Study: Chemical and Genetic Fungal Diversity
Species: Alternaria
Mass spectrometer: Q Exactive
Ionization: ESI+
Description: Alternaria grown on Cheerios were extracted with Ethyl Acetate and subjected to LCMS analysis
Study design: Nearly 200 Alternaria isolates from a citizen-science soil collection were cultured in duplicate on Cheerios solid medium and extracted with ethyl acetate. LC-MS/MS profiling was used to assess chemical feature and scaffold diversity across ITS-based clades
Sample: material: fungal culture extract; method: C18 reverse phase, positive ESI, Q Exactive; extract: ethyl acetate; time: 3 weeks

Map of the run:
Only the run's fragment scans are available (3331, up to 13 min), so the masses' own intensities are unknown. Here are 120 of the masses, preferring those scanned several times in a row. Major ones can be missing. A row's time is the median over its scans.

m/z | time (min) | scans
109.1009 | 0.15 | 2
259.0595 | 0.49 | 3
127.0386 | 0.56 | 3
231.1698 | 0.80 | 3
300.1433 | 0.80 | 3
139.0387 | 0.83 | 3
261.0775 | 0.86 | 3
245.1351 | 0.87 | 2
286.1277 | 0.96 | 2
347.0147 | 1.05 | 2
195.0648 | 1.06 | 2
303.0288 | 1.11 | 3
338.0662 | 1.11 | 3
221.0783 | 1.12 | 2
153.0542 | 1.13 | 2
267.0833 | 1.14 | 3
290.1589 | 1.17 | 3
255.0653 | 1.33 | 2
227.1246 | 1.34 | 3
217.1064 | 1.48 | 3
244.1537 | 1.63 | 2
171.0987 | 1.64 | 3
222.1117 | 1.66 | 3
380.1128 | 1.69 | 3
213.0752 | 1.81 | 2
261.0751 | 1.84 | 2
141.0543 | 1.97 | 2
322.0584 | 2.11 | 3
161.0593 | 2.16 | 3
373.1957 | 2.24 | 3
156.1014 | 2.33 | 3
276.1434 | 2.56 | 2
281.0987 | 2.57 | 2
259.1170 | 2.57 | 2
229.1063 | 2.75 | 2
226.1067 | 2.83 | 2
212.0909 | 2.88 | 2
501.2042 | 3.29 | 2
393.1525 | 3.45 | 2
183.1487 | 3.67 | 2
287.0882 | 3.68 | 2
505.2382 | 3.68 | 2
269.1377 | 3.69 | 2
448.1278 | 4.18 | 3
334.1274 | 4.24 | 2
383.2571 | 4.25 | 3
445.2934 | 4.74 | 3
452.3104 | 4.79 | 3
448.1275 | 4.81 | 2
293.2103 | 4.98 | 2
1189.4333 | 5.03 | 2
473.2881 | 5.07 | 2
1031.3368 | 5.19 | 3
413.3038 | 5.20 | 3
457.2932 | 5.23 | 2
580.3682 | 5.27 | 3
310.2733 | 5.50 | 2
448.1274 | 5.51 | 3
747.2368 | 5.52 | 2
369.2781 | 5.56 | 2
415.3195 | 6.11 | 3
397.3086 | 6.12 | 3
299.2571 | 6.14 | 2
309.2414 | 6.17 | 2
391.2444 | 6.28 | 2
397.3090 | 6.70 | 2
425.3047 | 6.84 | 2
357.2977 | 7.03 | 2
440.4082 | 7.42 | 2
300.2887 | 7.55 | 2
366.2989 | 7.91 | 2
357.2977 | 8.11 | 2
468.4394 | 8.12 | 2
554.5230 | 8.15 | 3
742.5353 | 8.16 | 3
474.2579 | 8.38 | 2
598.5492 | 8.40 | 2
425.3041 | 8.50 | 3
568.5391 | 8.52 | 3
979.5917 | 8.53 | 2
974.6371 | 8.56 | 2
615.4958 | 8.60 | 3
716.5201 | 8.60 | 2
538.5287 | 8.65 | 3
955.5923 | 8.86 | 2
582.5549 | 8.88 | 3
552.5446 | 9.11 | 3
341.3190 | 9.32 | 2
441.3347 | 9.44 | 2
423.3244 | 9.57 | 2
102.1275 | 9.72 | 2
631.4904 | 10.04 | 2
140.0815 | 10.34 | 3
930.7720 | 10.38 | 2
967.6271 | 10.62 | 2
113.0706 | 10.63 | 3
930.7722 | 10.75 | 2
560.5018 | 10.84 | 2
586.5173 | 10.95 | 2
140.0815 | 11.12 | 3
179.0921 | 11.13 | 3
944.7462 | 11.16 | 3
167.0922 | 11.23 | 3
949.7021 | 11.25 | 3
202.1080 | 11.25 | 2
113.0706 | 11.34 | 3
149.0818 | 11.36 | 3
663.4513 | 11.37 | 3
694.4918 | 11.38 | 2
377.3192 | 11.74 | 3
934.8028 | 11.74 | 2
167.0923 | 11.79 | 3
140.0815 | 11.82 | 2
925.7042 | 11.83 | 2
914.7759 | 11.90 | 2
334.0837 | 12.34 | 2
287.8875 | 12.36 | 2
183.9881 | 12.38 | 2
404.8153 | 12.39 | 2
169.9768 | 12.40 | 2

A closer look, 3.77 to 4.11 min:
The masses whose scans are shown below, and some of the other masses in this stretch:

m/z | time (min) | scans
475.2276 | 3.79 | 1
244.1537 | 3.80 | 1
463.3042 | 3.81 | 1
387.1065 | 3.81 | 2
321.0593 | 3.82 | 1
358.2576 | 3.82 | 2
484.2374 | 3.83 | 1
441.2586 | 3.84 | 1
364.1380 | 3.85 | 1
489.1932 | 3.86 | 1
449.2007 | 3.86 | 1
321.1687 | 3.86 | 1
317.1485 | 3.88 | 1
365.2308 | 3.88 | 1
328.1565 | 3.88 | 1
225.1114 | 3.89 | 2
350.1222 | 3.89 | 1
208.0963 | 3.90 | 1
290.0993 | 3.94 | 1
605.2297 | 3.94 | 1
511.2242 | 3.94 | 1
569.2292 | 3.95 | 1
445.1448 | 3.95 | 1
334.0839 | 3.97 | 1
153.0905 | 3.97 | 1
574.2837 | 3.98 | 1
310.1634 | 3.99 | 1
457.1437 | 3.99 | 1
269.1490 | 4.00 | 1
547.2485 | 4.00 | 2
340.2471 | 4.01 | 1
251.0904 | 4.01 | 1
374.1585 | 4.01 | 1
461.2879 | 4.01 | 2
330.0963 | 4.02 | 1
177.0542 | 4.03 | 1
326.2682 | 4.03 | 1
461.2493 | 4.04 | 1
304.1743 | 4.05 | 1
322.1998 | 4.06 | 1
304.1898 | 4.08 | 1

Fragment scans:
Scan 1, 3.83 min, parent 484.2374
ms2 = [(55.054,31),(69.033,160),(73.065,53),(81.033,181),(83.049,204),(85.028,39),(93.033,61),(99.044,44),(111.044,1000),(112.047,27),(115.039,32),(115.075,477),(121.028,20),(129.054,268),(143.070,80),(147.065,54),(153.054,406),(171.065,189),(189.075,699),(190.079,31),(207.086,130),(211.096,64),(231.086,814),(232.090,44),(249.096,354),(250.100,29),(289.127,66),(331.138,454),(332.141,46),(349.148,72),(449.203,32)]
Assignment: Ion C20H38NO12+, likely [M+NH4]+ of C20H34O12; structure open.
Assigned peaks: 349.148: C15H25O9+ | 289.127: C13H21O7+ | 249.096: C10H17O7+ | 231.086: C10H15O6+ | 211.096: C11H15O4+ | 207.086: C8H15O6+ | 189.075: C8H13O5+ | 171.065: C8H11O4+ | 153.054: C8H9O3+ | 147.065: C6H11O4+ | 143.070: C7H11O3+ | 129.054: C6H9O3+ | 115.075: C6H11O2+ | 111.044: C6H7O2+ | 99.044: C5H7O2+ | 93.033: C6H5O+ | 83.049: C5H7O+ | 81.033: C5H5O+ | 73.065: C4H9O+ | 69.033: C4H5O+

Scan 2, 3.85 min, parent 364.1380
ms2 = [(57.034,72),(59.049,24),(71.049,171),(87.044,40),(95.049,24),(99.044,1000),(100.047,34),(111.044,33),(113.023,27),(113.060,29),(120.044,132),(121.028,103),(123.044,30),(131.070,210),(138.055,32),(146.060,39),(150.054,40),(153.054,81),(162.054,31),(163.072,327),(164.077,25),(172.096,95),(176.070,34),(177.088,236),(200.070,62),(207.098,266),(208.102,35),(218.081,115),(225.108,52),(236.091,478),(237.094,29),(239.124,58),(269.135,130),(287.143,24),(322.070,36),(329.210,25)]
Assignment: Tentative composition C18H22NO7+.
Assigned peaks: 236.091: C12H14NO4+ | 218.081: C12H12NO3+ | 200.070: C12H10NO2+ | 172.096: C8H14NO3+ | 153.054: C8H9O3+ | 131.070: C6H11O3+ | 121.028: C7H5O2+ | 120.044: C7H6NO+ | 99.044: C5H7O2+ | 71.049: C4H7O+ | 57.034: C3H5O+

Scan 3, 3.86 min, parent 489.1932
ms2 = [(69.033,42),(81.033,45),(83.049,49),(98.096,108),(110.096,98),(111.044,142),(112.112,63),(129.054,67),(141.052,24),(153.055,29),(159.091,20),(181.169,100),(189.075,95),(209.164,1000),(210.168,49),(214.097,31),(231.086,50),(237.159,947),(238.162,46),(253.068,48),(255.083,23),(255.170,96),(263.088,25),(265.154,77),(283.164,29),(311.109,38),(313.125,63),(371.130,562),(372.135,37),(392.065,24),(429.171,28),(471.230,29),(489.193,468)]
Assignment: Elutes with scan 1, and the two masses fit one molecule, C20H34O12, as [M+NH4]+ there and [M+Na]+ here. That would make the ion C20H34NaO12+.

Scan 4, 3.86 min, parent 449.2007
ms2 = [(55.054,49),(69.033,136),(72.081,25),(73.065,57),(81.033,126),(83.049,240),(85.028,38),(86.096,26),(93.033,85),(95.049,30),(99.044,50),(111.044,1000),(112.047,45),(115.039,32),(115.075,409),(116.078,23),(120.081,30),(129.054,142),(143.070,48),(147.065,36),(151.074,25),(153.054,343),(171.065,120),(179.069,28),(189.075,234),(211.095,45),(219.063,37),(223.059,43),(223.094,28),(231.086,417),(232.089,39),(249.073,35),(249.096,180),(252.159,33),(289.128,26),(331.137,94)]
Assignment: Comes out with scan 1, and the two masses fit one molecule, C20H34O12, as [M+NH4]+ there and [M+H-H2O]+ here. That would make the ion C20H33O11+.
Assigned peaks: 331.137: C15H23O8+ | 249.096: C10H17O7+ | 231.086: C10H15O6+ | 223.059: C11H11O5+ | 211.095: C11H15O4+ | 189.075: C8H13O5+ | 171.065: C8H11O4+ | 153.054: C8H9O3+ | 143.070: C7H11O3+ | 129.054: C6H9O3+ | 115.075: C6H11O2+ | 111.044: C6H7O2+ | 99.044: C5H7O2+ | 93.033: C6H5O+ | 83.049: C5H7O+ | 81.033: C5H5O+ | 73.065: C4H9O+ | 69.033: C4H5O+ | 55.054: C4H7+

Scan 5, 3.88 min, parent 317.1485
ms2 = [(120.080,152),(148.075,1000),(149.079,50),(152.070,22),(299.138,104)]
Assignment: Tentative composition C17H21N2O4+.
Assigned peaks: 299.138: C17H19N2O3+ (H2O lost) | 148.075: C9H10NO+ | 120.080: C8H10N+

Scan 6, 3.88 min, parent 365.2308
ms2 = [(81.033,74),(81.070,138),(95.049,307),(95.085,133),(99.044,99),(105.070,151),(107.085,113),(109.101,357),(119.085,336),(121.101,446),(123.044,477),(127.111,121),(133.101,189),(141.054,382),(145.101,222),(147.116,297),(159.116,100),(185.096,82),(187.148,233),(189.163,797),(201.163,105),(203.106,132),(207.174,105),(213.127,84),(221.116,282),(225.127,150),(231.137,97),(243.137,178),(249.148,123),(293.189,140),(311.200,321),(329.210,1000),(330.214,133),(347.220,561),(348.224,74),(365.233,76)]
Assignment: Ion formula C21H33O5+; adduct and structure open.
Assigned peaks: 365.233: C21H33O5+ precursor | 347.220: C21H31O4+ (H2O lost) | 329.210: C21H29O3+ (2 H2O lost) | 311.200: C21H27O2+ (3 H2O lost) | 293.189: C21H25O+ | 249.148: C15H21O3+ | 231.137: C15H19O2+ | 221.116: C13H17O3+ | 207.174: C14H23O+ | 203.106: C13H15O2+ | 201.163: C15H21+ | 189.163: C14H21+ | 187.148: C14H19+ | 185.096: C13H13O+ | 159.116: C12H15+ | 147.116: C11H15+ | 145.101: C11H13+ | 141.054: C7H9O3+ | 133.101: C10H13+ | 127.111: C8H15O+ | 123.044: C7H7O2+ | 119.085: C9H11+ | 109.101: C8H13+ | 107.085: C8H11+ | 105.070: C8H9+ | 99.044: C5H7O2+ | 95.085: C7H11+ | 95.049: C6H7O+ | 81.070: C6H9+ | 81.033: C5H5O+

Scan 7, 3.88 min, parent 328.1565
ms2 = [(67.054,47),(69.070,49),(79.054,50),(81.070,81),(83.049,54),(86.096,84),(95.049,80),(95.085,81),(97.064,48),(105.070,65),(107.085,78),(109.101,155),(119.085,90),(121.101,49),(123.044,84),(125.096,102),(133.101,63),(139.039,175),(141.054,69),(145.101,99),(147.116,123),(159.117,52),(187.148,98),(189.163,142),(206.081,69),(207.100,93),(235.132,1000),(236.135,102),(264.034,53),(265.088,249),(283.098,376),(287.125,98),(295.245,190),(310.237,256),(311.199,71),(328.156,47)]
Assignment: Tentative composition C16H26NO4S+. A better scan would help confirm this.
Assigned peaks: 328.156: C16H26NO4S+ precursor | 283.098: C14H19O4S+ (C2H7N lost) | 265.088: C14H17O3S+ | 235.132: C14H19O3+ (C2H7NOS lost) | 207.100: C12H15O3+ | 206.081: C11H12NO3+ | 189.163: C14H21+ | 187.148: C14H19+ | 159.117: C12H15+ | 147.116: C11H15+ | 145.101: C11H13+ | 141.054: C7H9O3+ | 139.039: C7H7O3+ | 133.101: C10H13+ | 125.096: C8H13O+ | 123.044: C7H7O2+ | 119.085: C9H11+ | 109.101: C8H13+ | 107.085: C8H11+ | 105.070: C8H9+ | 97.064: C6H9O+ | 95.085: C7H11+ | 95.049: C6H7O+ | 86.096: C5H12N+ | 83.049: C5H7O+ | 81.070: C6H9+ | 79.054: C6H7+ | 69.070: C5H9+ | 67.054: C5H7+

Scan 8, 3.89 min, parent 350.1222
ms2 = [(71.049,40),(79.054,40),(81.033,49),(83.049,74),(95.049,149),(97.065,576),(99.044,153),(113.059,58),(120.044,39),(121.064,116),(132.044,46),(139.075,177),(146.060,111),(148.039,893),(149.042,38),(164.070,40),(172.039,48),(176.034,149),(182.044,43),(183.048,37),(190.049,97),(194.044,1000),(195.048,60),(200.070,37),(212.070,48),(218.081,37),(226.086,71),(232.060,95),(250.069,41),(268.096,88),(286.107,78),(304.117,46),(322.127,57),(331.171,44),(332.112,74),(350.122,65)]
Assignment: Ion C17H20NO7+, likely [M+H]+ of C17H19NO7; structure open.
Assigned peaks: 350.122: C17H20NO7+ precursor | 332.112: C17H18NO6+ (H2O lost) | 322.127: C16H20NO6+ (CO lost) | 304.117: C16H18NO5+ (CH2O2 lost) | 286.107: C16H16NO4+ (CH2O2 + H2O lost) | 268.096: C16H14NO3+ | 250.069: C12H12NO5+ | 232.060: C12H10NO4+ | 226.086: C14H12NO2+ | 212.070: C13H10NO2+ | 194.044: C9H8NO4+ | 190.049: C10H8NO3+ | 182.044: C8H8NO4+ | 176.034: C9H6NO3+ | 172.039: C10H6NO2+ | 148.039: C8H6NO2+ | 146.060: C9H8NO+ | 139.075: C8H11O2+ | 132.044: C8H6NO+ | 121.064: C8H9O+ | 113.059: C6H9O2+ | 99.044: C5H7O2+ | 97.065: C6H9O+ | 95.049: C6H7O+ | 83.049: C5H7O+ | 81.033: C5H5O+ | 79.054: C6H7+

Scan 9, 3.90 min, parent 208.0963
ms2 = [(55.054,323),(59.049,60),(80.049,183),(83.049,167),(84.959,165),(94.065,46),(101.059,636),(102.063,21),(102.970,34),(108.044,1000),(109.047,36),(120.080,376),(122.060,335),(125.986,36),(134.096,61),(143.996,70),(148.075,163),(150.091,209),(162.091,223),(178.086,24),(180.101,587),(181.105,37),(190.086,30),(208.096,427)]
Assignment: Ion formula C11H14NO3+; adduct and structure open.
Assigned peaks: 208.096: C11H14NO3+ precursor | 180.101: C10H14NO2+ (CO lost) | 162.091: C10H12NO+ (CH2O2 lost) | 150.091: C9H12NO+ (C2H2O2 lost) | 148.075: C9H10NO+ (C2H4O2 lost) | 134.096: C9H12N+ (C2H2O3 lost) | 122.060: C7H8NO+ (C4H6O2 lost) | 120.080: C8H10N+ (C3H4O3 lost) | 108.044: C6H6NO+ | 101.059: C5H9O2+ | 94.065: C6H8N+ | 83.049: C5H7O+ | 80.049: C5H6N+ | 59.049: C3H7O+ | 55.054: C4H7+

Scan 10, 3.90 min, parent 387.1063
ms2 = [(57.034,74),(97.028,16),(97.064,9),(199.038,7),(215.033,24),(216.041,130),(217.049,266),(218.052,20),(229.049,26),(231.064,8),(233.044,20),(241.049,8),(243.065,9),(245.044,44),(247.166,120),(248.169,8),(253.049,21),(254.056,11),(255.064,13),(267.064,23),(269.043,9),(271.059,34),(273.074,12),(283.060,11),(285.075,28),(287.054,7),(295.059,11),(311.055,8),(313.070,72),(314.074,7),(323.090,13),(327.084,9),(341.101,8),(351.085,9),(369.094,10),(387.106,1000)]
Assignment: Ion C20H19O8+, likely [M+H]+ of C20H18O8; structure open.
Assigned peaks: 387.106: C20H19O8+ precursor | 323.090: C19H15O5+ (CH2O2 + H2O lost) | 313.070: C17H13O6+ (C3H6O2 lost) | 285.075: C16H13O5+ | 283.060: C16H11O5+ | 271.059: C15H11O5+ | 267.064: C16H11O4+ | 255.064: C15H11O4+ | 253.049: C15H9O4+ | 245.044: C13H9O5+ | 233.044: C12H9O5+ | 229.049: C13H9O4+ | 217.049: C12H9O4+ | 216.041: C12H8O4+• | 215.033: C12H7O4+ | 97.028: C5H5O2+ | 57.034: C3H5O+

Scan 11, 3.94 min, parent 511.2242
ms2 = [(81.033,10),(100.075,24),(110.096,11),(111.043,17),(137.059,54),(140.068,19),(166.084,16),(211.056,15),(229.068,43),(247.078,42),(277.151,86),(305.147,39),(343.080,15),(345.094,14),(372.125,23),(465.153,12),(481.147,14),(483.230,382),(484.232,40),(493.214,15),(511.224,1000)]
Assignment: Precursor loses CO to 483.230. Small ions: 100.075 C5H10NO+. Formula: undetermined. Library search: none.

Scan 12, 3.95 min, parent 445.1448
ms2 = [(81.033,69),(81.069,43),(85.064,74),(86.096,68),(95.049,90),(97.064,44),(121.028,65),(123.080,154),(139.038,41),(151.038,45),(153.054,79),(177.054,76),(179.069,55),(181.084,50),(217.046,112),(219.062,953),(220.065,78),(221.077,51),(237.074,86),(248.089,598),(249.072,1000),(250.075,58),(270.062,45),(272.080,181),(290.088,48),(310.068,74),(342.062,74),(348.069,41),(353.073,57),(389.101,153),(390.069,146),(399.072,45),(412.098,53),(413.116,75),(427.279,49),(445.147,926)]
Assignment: Ion C21H26NaO9+, likely [M+Na]+ of C21H26O9; structure open.
Assigned peaks: 445.147: C21H26NaO9+ precursor | 249.072: C11H14NaO5+ | 237.074: C10H14NaO5+ | 221.077: C10H14NaO4+ | 219.062: C10H12NaO4+ | 217.046: C10H10NaO4+ | 181.084: C10H13O3+ | 177.054: C10H9O3+ | 153.054: C8H9O3+ | 151.038: C8H7O3+ | 139.038: C7H7O3+ | 123.080: C8H11O+ | 121.028: C7H5O2+ | 97.064: C6H9O+ | 95.049: C6H7O+ | 85.064: C5H9O+ | 81.069: C6H9+ | 81.033: C5H5O+

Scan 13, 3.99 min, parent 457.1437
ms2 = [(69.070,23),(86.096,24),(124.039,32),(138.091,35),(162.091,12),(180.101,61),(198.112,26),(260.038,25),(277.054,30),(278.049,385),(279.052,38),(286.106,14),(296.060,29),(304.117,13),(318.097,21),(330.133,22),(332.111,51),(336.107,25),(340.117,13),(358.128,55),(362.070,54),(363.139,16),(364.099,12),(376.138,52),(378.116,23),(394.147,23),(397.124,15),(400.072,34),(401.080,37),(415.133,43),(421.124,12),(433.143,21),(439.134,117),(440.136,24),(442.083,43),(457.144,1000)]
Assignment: Level 4: C19H24N2O11 | [M+H]+.
Assigned peaks: 457.144: C19H25N2O11+ precursor | 439.134: C19H23N2O10+ (H2O lost) | 415.133: C17H23N2O10+ (C2H2O lost) | 378.116: C18H20NO8+ (CH5NO3 lost) | 362.070: C13H16NO11+ (C6H9N lost) | 336.107: C16H18NO7+ | 332.111: C17H18NO6+ | 330.133: C18H20NO5+ | 318.097: C16H16NO6+ | 296.060: C9H14NO10+ | 278.049: C9H12NO9+ | 277.054: C10H13O9+ | 198.112: C10H16NO3+ | 180.101: C10H14NO2+ | 138.091: C8H12NO+ | 124.039: C6H6NO2+ | 86.096: C5H12N+ | 69.070: C5H9+

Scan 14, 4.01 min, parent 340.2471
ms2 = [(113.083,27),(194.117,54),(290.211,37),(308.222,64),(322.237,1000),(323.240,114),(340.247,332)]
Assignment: Ion C19H34NO4+, likely [M+H]+ of C19H33NO4; structure open.
Assigned peaks: 340.247: C19H34NO4+ precursor | 322.237: C19H32NO3+ (H2O lost) | 308.222: C18H30NO3+ (CH4O lost) | 194.117: C11H16NO2+

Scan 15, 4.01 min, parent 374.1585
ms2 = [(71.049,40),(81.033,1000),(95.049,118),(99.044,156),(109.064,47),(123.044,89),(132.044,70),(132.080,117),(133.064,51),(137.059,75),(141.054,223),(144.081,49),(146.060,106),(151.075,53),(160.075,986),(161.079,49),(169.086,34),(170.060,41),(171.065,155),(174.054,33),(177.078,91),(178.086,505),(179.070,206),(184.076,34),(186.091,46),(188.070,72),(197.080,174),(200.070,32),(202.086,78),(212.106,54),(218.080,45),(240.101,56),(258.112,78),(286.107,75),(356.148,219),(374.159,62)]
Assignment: Ion C20H24NO6+, likely [M+H]+ of C20H23NO6; structure open.
Assigned peaks: 374.159: C20H24NO6+ precursor | 356.148: C20H22NO5+ (H2O lost) | 286.107: C16H16NO4+ (C4H8O2 lost) | 258.112: C15H16NO3+ | 240.101: C15H14NO2+ | 218.080: C12H12NO3+ | 212.106: C14H14NO+ | 202.086: C12H12NO2+ | 197.080: C10H13O4+ | 188.070: C11H10NO2+ | 186.091: C12H12NO+ | 179.070: C10H11O3+ | 178.086: C10H12NO2+ | 171.065: C8H11O4+ | 170.060: C11H8NO+ | 160.075: C10H10NO+ | 151.075: C9H11O2+ | 146.060: C9H8NO+ | 144.081: C10H10N+ | 141.054: C7H9O3+ | 137.059: C8H9O2+ | 133.064: C9H9O+ | 132.080: C9H10N+ | 132.044: C8H6NO+ | 123.044: C7H7O2+ | 109.064: C7H9O+ | 99.044: C5H7O2+ | 95.049: C6H7O+ | 81.033: C5H5O+ | 71.049: C4H7O+

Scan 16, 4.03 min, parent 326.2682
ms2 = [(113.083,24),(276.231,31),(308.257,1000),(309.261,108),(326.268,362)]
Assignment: Ion C19H36NO3+, likely [M+H]+ of C19H35NO3; structure open.
Assigned peaks: 326.268: C19H36NO3+ precursor | 308.257: C19H34NO2+ (H2O lost)

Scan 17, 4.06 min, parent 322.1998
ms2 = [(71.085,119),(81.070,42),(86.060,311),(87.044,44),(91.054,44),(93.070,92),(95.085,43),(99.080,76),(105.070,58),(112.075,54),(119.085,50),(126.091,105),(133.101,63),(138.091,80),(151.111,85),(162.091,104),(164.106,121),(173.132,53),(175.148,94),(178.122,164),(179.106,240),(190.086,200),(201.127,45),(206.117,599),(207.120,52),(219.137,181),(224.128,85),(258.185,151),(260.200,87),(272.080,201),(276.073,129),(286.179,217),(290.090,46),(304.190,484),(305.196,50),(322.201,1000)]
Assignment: Ion formula C18H28NO4+; adduct and structure open.
Assigned peaks: 322.201: C18H28NO4+ precursor | 304.190: C18H26NO3+ (H2O lost) | 286.179: C18H24NO2+ (2 H2O lost) | 260.200: C17H26NO+ (CH2O3 lost) | 258.185: C17H24NO+ (CH2O2 + H2O lost) | 224.128: C12H18NO3+ (C6H10O lost) | 219.137: C14H19O2+ | 206.117: C12H16NO2+ | 201.127: C14H17O+ | 190.086: C11H12NO2+ | 179.106: C11H15O2+ | 178.122: C11H16NO+ | 175.148: C13H19+ | 173.132: C13H17+ | 164.106: C10H14NO+ | 162.091: C10H12NO+ | 151.111: C10H15O+ | 138.091: C8H12NO+ | 133.101: C10H13+ | 126.091: C7H12NO+ | 119.085: C9H11+ | 112.075: C6H10NO+ | 105.070: C8H9+ | 99.080: C6H11O+ | 95.085: C7H11+ | 93.070: C7H9+ | 91.054: C7H7+ | 87.044: C4H7O2+ | 86.060: C4H8NO+ | 81.070: C6H9+ | 71.085: C5H11+

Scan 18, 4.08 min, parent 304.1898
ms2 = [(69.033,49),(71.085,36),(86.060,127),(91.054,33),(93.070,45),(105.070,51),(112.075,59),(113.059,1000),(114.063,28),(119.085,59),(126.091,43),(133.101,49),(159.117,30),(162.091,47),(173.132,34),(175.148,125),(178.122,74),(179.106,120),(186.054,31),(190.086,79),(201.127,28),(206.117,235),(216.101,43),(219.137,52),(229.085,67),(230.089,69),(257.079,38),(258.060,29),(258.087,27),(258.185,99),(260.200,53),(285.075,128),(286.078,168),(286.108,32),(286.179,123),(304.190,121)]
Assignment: Ion formula C18H26NO3+; adduct and structure open.
Assigned peaks: 304.190: C18H26NO3+ precursor | 286.179: C18H24NO2+ (H2O lost) | 260.200: C17H26NO+ (CO2 lost) | 258.185: C17H24NO+ (CH2O2 lost) | 219.137: C14H19O2+ (C4H7NO lost) | 216.101: C13H14NO2+ (C5H12O lost) | 206.117: C12H16NO2+ (C6H10O lost) | 190.086: C11H12NO2+ | 179.106: C11H15O2+ | 178.122: C11H16NO+ | 175.148: C13H19+ | 162.091: C10H12NO+ | 133.101: C10H13+ | 126.091: C7H12NO+ | 119.085: C9H11+ | 113.059: C6H9O2+ | 112.075: C6H10NO+ | 105.070: C8H9+ | 93.070: C7H9+ | 86.060: C4H8NO+ | 69.033: C4H5O+

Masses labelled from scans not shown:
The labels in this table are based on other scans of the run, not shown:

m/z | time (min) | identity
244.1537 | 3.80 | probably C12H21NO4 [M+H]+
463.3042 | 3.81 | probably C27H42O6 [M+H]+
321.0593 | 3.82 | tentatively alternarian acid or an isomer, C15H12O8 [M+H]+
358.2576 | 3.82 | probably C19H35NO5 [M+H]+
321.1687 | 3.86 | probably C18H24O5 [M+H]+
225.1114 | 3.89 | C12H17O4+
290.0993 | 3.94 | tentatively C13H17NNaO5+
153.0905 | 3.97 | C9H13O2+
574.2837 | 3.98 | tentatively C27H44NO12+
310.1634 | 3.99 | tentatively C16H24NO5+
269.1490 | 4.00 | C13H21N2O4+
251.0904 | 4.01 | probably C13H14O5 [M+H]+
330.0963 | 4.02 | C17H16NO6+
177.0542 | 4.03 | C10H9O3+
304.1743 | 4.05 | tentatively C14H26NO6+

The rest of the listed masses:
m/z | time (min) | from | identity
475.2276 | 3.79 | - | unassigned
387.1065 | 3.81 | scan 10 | probably C20H18O8 [M+H]+
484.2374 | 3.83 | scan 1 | probably C20H34O12 [M+NH4]+
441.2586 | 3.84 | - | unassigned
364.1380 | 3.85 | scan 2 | tentatively C18H22NO7+
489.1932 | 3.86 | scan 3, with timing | probably [M+Na]+ of the molecule that gives 484.2374 (C20H34O12)
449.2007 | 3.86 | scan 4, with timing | probably [M+H-H2O]+ of the molecule that gives 484.2374 (C20H34O12)
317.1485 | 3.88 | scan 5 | tentatively C17H21N2O4+
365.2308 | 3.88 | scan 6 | C21H33O5+
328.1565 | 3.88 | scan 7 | tentatively C16H26NO4S+
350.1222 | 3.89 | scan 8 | probably C17H19NO7 [M+H]+
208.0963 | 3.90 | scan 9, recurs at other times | C11H14NO3+ (perhaps background, or a peak's tail)
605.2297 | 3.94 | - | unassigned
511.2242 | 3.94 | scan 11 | unassigned
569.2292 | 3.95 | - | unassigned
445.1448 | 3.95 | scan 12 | probably C21H26O9 [M+Na]+
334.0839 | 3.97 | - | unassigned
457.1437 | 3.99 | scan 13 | probably C19H24N2O11 [M+H]+
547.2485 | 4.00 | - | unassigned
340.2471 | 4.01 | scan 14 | probably C19H33NO4 [M+H]+
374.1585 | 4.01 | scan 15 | probably C20H23NO6 [M+H]+
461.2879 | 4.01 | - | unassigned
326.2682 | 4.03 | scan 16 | probably C19H35NO3 [M+H]+
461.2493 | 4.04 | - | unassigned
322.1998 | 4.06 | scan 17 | C18H28NO4+
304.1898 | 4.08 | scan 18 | C18H26NO3+

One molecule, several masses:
- At 3.83 min, 3 masses probably come from one molecule, C20H34O12: 484.2374 [M+NH4]+, 489.1932 [M+Na]+ and 449.2007 [M+H-H2O]+.